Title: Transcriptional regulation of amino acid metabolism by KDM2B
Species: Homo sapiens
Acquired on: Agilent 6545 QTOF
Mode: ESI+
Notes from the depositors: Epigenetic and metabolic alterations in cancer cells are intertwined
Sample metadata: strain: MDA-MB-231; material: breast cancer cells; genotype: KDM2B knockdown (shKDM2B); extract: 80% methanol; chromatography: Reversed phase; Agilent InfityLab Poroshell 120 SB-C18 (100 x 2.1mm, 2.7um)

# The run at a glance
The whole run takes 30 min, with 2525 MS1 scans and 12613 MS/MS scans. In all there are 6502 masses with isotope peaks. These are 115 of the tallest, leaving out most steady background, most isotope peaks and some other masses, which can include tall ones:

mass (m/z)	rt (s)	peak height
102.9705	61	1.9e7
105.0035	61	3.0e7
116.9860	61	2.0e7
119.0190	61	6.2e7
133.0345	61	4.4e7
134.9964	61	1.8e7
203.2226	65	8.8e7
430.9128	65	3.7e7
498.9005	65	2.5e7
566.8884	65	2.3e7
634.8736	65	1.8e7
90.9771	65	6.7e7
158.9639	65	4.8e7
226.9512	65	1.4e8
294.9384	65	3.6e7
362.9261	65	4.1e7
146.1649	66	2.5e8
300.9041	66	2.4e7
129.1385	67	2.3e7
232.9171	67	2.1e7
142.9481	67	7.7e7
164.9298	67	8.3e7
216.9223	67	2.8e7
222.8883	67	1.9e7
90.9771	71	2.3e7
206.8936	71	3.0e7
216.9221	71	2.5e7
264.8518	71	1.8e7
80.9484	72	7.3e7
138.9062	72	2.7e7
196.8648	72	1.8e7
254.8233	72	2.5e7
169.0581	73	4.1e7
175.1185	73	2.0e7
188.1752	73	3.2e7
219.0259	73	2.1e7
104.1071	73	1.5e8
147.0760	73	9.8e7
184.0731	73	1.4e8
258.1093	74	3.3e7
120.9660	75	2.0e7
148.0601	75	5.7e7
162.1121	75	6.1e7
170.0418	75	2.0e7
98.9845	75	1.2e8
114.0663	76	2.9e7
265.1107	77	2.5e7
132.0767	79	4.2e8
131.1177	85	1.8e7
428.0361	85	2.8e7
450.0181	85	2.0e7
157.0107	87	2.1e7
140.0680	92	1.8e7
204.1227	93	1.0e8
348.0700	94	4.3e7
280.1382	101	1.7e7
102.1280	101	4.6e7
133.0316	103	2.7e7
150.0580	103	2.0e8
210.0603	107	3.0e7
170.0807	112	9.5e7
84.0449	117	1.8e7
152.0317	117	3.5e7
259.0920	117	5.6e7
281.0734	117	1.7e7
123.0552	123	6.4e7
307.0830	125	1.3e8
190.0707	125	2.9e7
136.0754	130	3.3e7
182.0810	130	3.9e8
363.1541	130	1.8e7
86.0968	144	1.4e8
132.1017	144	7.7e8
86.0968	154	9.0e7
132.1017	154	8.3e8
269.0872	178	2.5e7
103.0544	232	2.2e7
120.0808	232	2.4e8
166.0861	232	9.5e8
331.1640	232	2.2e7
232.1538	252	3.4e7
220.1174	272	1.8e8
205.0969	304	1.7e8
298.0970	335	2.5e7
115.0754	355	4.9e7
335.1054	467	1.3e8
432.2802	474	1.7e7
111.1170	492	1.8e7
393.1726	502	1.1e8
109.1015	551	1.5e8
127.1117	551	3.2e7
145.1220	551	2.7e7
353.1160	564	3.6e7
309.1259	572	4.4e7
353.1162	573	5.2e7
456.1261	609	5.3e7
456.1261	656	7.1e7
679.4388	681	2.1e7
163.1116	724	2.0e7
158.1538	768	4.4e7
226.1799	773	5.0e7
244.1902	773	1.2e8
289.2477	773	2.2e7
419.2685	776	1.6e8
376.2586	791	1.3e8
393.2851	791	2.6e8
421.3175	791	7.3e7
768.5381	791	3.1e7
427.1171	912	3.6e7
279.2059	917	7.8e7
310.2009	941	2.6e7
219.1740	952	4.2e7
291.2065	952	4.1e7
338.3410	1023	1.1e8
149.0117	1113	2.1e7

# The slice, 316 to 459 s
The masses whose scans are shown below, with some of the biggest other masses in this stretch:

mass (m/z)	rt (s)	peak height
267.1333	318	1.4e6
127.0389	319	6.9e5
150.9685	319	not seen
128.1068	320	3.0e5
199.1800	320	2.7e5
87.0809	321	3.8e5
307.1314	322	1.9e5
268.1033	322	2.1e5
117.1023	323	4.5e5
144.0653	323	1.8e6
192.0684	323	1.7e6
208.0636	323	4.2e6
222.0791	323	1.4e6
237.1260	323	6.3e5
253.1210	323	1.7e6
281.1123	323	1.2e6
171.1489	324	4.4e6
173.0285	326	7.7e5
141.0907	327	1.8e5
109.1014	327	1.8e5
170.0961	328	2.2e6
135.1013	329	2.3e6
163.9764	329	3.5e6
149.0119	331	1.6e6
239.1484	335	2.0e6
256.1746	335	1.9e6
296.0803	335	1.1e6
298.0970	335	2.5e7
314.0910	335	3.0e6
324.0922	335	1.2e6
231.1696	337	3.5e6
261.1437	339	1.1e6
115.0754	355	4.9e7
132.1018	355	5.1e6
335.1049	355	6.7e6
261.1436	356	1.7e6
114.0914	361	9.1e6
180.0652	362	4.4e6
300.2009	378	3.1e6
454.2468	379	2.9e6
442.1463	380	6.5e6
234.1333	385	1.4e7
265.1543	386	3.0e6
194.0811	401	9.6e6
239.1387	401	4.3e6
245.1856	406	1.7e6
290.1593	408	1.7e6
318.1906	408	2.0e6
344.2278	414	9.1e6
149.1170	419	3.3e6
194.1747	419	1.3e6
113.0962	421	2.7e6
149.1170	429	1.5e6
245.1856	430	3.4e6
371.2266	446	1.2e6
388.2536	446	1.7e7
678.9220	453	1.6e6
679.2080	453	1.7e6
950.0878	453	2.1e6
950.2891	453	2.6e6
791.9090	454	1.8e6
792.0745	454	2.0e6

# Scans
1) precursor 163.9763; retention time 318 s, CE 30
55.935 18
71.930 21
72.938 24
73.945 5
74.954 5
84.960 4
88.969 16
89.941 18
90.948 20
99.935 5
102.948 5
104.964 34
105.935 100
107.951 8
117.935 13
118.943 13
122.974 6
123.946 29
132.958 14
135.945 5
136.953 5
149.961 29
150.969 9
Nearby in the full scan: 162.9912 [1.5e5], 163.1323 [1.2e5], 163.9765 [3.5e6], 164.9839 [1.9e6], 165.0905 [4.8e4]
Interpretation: Likely inorganic or metal-containing ion. (p = 0.80)

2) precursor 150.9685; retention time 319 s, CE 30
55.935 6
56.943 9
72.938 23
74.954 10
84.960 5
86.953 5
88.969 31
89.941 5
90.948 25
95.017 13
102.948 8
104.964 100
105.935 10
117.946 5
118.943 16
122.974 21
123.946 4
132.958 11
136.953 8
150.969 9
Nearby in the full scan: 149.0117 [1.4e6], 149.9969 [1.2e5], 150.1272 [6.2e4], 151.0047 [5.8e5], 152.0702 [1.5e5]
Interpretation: Likely inorganic or metal-containing ion. (p = 0.80)

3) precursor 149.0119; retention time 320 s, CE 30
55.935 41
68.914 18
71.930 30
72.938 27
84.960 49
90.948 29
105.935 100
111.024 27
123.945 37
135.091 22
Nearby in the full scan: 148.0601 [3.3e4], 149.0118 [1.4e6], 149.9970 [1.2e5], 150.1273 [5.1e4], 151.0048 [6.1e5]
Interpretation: Likely inorganic or metal-containing ion. (p = 0.80)

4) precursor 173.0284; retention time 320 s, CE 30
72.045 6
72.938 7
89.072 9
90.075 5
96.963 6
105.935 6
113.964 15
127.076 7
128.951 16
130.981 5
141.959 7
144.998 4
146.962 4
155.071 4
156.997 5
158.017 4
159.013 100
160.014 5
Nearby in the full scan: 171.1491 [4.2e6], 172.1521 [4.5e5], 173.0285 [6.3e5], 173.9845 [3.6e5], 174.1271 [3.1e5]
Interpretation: Likely inorganic or metal-containing ion. (p = 0.80)

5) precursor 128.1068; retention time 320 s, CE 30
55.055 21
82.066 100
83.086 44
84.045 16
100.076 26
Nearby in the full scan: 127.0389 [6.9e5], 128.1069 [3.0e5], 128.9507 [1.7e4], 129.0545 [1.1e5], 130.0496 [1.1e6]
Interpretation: Ion C7H14NO+, likely [M+H]+ of C7H13NO; structure open. (p = 0.79).
Peaks: 55.055: C4H7+; 82.066: C5H8N+; 83.086: C6H11+; 84.045: C4H6NO+; 100.076: C5H10NO+
Structure candidates for C7H13NO [M+H]+, most likely first: N-Cyclohexylformamide, O=CNC1CCCCC1 11%; something else 89%

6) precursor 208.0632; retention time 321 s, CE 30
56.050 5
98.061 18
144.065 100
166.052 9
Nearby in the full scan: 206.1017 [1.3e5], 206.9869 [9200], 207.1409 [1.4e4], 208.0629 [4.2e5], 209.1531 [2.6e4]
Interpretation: Tentatively N-Acetylmethionine sulfoxide, CC(=O)NC(CCS(C)=O)C(=O)O (C7H13NO4S, [M+H]+). (p = 0.65). Class: Carboxylic acids and derivatives.
Peaks: 56.050: C3H6N+; 98.061: C5H8NO+; 144.065: C6H10NO3+
Structure candidates for C7H13NO4S [M+H]+, most likely first: N-Acetylmethionine sulfoxide, CC(=O)NC(CCS(C)=O)C(=O)O 65%; something else 35%

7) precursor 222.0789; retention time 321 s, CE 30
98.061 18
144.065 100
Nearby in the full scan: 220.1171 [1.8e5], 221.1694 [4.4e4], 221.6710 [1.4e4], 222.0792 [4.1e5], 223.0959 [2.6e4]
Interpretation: Ion C8H16NO4S+, likely [M+H]+ of C8H15NO4S; structure open. (p = 0.74). Class: Carboxylic acids and derivatives.
Peaks: 98.061: C5H8NO+; 144.065: C6H10NO3+
Structure candidates for C8H15NO4S [M+H]+, most likely first: 2-acetamido-4-(2-hydroxyethylsulfanyl)butanoic acid, CC(=O)NC(CCSCCO)C(=O)O 28%; 2-acetamido-4-ethylsulfinylbutanoic acid, CCS(=O)CCC(NC(C)=O)C(=O)O 14%; something else 58%

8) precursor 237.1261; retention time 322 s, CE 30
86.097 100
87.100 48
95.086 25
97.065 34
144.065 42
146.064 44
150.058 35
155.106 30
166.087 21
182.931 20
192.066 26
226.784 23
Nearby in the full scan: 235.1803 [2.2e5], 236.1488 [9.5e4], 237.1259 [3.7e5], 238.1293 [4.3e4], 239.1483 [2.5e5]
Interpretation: Losses from the precursor: C3H9NO2 to 146.064. By mass alone: 97.065 C6H9O+, 95.086 C7H11+, 86.097 C5H12N+. Possible markers: 86.097 (leucine or isoleucine immonium).

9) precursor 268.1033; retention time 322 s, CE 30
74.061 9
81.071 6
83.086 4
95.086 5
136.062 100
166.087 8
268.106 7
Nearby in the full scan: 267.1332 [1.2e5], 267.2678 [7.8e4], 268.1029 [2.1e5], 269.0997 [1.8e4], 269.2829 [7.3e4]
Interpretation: [M+H]+ of C10H13N5O4; probably Adenosine, Nc1ncnc2c1ncn2C1OC(CO)C(O)C1O or a near isomer. (p = 0.78). Class: Purine nucleosides.
Peaks: 74.061: C3H8NO+; 81.071: C6H9+; 83.086: C6H11+; 95.086: C7H11+; 136.062: C5H6N5+; 268.106: C10H14N5O4+ (precursor)
Structure candidates for C10H13N5O4 [M+H]+, most likely first: Adenosine, Nc1ncnc2c1ncn2C1OC(CO)C(O)C1O 39%; something else 61%

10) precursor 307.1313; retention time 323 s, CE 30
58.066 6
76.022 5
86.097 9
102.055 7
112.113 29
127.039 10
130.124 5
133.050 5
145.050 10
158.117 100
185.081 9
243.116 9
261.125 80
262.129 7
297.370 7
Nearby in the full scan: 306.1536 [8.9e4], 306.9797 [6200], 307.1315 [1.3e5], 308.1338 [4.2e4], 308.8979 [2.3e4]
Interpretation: By mass alone: 127.039 C6H7O3+, 112.113 C7H14N+, 102.055 C4H8NO2+, 86.097 C5H12N+.

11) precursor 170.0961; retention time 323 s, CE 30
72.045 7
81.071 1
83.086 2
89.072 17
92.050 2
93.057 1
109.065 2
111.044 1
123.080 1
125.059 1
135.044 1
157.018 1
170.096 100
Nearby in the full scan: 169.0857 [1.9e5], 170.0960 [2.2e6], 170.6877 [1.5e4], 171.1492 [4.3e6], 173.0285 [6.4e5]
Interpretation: Composition C12H12N+; not identified further.

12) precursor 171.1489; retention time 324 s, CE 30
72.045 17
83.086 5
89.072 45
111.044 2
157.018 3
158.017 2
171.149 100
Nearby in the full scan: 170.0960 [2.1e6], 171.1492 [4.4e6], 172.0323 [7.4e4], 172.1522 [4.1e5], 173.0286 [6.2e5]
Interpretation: Tentatively 3-Cyclohexyl-1,1-dimethylurea, CN(C)C(=O)NC1CCCCC1 (C9H18N2O, [M+H]+). (p = 0.65).
Peaks: 72.045: C3H6NO+; 83.086: C6H11+; 89.072: C3H9N2O+; 171.149: C9H19N2O+ (precursor)
Structure candidates for C9H18N2O [M+H]+, most likely first: 3-Cyclohexyl-1,1-dimethylurea, CN(C)C(=O)NC1CCCCC1 65%; something else 35%

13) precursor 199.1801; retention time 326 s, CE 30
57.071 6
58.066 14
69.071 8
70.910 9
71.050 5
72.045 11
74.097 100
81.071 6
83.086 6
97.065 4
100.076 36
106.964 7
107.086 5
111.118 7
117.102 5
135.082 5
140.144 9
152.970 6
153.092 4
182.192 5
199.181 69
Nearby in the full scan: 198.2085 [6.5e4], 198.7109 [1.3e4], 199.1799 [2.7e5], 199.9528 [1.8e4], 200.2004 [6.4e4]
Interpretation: Ion C11H23N2O+, likely [M+H]+ of C11H22N2O; structure open. (p = 0.92). Class: Organic carbonic acids and derivatives.
Peaks: 57.071: C4H9+; 58.066: C3H8N+; 69.071: C5H9+; 71.050: C4H7O+; 72.045: C3H6NO+; 74.097: C4H12N+; 81.071: C6H9+; 83.086: C6H11+; 97.065: C6H9O+; 100.076: C5H10NO+; 107.086: C8H11+; 111.118: C8H15+; 117.102: C5H13N2O+; 140.144: C9H18N+; 199.181: C11H23N2O+ (precursor)
Structure candidates for C11H22N2O [M+H]+, most likely first: 3-cyclohexyl-1,1-diethylurea, CCN(CC)C(=O)NC1CCCCC1 16%; something else 84%

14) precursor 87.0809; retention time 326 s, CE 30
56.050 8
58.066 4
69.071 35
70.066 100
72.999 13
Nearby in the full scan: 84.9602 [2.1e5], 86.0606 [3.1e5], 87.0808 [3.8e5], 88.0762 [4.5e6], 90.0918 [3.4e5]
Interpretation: Losses from the precursor: H2O to 69.071. By mass alone: 69.071 C5H9+, 56.050 C3H6N+.

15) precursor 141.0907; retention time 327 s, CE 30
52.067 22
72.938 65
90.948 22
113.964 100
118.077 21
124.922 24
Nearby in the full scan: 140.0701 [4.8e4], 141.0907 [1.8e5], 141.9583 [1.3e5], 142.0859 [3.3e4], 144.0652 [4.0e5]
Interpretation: Composition C8H13O2+; not identified further. This scan alone may not settle the call. Much of the strong signal is not assigned to this ion.

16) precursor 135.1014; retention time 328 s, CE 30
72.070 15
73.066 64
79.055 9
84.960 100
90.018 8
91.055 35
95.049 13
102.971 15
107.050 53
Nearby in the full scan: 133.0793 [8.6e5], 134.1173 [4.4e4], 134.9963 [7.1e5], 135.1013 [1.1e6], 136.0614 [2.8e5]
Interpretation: Composition C6H15O3+; not identified further. Much of the strong signal is not assigned to this ion.

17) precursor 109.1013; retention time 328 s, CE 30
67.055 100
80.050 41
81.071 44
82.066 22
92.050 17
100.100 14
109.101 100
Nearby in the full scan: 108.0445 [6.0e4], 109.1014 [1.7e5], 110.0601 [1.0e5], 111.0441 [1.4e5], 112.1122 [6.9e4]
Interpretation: Composition C8H13+; not identified further. This scan alone may not settle the call. (p = 0.98).
Peaks: 67.055: C5H7+; 81.071: C6H9+; 109.101: C8H13+ (precursor)

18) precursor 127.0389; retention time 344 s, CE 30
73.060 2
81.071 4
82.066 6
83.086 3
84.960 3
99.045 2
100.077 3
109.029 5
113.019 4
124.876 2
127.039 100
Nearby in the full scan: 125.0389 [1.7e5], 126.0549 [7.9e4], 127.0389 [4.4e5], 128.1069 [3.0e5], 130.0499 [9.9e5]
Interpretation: Ion formula probably C6H7O3+. This scan alone may not settle the call.

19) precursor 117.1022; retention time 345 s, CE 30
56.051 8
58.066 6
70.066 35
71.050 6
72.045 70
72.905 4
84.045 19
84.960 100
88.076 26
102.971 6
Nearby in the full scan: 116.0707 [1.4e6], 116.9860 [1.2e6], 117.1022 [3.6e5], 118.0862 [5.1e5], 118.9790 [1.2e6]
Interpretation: Ion C5H13N2O+, likely [M+H]+ of C5H12N2O; structure open. (p = 0.89) The spectrum may be mixed.
Peaks: 56.051: C3H6N+; 58.066: C3H8N+; 70.066: C4H8N+; 71.050: C4H7O+; 72.045: C3H6NO+; 88.076: C4H10NO+
Structure candidates for C5H12N2O [M+H]+, most likely first: Tetramethylurea, CN(C)C(=O)N(C)C 39%; something else 61%

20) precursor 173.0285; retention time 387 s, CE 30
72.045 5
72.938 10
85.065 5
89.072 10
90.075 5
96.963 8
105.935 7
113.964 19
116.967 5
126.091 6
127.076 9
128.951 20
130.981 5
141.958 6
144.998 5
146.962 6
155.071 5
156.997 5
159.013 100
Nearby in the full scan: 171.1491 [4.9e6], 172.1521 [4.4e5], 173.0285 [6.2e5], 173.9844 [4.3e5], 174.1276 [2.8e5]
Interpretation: Likely inorganic or metal-containing ion. (p = 0.80)

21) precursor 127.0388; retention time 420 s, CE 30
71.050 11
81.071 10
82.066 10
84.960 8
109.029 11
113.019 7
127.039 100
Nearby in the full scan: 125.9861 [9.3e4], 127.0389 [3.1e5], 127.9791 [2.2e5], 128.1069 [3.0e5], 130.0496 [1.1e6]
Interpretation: Ion formula probably C6H7O3+.

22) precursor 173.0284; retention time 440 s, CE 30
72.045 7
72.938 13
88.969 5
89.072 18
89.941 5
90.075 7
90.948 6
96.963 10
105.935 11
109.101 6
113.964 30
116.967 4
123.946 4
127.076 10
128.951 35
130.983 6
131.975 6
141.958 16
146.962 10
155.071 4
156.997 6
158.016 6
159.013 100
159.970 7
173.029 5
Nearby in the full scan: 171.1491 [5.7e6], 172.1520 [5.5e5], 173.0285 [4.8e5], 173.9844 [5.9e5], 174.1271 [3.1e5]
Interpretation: Likely inorganic or metal-containing ion. (p = 0.80)

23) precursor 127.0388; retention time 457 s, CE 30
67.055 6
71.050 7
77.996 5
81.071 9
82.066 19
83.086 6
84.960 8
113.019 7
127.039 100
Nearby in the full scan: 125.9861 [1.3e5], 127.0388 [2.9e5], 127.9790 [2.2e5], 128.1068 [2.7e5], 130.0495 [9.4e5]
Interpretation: Ion formula probably C6H7O3+.

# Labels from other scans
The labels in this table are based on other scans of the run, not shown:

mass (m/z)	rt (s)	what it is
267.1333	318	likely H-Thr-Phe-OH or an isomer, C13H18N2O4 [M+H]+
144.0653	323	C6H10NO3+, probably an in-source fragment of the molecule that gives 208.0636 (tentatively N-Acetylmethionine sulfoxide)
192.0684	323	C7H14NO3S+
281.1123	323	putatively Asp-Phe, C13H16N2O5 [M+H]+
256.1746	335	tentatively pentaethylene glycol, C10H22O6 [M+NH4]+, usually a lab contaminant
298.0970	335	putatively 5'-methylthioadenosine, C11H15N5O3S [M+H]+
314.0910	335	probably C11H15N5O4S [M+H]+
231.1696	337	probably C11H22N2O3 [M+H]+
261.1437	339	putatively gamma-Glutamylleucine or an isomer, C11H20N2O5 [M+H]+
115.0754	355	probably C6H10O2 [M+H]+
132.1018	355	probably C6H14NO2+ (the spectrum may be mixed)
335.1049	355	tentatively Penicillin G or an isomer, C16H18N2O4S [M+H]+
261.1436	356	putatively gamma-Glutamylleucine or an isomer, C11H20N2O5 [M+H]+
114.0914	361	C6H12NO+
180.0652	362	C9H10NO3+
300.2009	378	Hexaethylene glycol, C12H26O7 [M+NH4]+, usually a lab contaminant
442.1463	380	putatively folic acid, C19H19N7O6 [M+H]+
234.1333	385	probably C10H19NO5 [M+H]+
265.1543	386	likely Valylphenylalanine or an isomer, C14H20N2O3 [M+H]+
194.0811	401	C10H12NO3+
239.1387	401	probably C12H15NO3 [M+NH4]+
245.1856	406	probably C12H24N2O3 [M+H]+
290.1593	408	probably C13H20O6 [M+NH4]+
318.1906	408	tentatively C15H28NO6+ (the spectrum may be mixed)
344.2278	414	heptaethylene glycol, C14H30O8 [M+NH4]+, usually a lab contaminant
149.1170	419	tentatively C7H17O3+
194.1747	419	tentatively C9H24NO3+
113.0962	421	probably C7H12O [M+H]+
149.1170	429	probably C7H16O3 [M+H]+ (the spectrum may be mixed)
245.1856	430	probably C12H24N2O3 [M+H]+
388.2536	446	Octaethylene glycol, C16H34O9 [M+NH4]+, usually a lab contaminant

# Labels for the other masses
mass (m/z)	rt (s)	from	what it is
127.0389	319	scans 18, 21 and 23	tentatively C6H7O3+
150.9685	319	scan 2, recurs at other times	probably an inorganic or metal-containing ion (not in the survey scan, so doubtful) (perhaps background, or a peak's tail)
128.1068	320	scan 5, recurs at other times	probably C7H13NO [M+H]+ (perhaps background, or a peak's tail)
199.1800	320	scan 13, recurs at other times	probably C11H22N2O [M+H]+ (perhaps background, or a peak's tail)
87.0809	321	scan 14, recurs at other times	unassigned (perhaps background, or a peak's tail)
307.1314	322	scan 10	unassigned
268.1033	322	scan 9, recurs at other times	likely Adenosine or an isomer, C10H13N5O4 [M+H]+ (perhaps background, or a peak's tail)
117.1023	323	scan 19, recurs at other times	probably C5H12N2O [M+H]+ (the spectrum may be mixed) (perhaps background, or a peak's tail)
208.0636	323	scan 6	tentatively N-Acetylmethionine sulfoxide, C7H13NO4S [M+H]+
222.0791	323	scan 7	probably C8H15NO4S [M+H]+
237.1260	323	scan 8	unassigned
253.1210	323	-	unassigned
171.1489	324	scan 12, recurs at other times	tentatively 3-Cyclohexyl-1,1-dimethylurea, C9H18N2O [M+H]+ (perhaps background, or a peak's tail)
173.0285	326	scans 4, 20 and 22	probably an inorganic or metal-containing ion
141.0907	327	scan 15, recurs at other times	probably C8H13O2+ (the spectrum may be mixed) (perhaps background, or a peak's tail)
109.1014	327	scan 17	probably C8H13+
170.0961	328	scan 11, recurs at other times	probably C12H12N+ (perhaps background, or a peak's tail)
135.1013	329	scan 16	probably C6H15O3+ (the spectrum may be mixed)
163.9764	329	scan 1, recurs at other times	probably an inorganic or metal-containing ion (perhaps background, or a peak's tail)
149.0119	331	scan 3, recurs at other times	probably an inorganic or metal-containing ion (perhaps background, or a peak's tail)
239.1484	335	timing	probably [M+H]+ of the molecule that gives 256.1746 (tentatively pentaethylene glycol), usually a lab contaminant
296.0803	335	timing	probably [M+H-H2O]+ of the molecule that gives 314.0910 (C11H15N5O4S)
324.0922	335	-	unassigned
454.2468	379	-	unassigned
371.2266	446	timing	probably [M+H]+ of the molecule that gives 388.2536 (Octaethylene glycol), usually a lab contaminant
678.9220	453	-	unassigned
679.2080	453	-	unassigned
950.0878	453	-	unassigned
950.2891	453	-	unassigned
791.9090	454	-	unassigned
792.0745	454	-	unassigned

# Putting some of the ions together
- At 323 s, 2 masses probably come from one molecule, tentatively N-Acetylmethionine sulfoxide (C7H13NO4S): 208.0636 [M+H]+ and 144.0653 fragment.
- At 335 s, 2 masses probably come from one molecule, tentatively pentaethylene glycol (C10H22O6), usually a lab contaminant: 256.1746 [M+NH4]+ and 239.1484 [M+H]+.
- At 335 s, 2 masses probably come from one molecule, C11H15N5O4S: 314.0910 [M+H]+ and 296.0803 [M+H-H2O]+.
- At 446 s, 2 masses probably come from one molecule, Octaethylene glycol (C16H34O9), usually a lab contaminant: 388.2536 [M+NH4]+ and 371.2266 [M+H]+.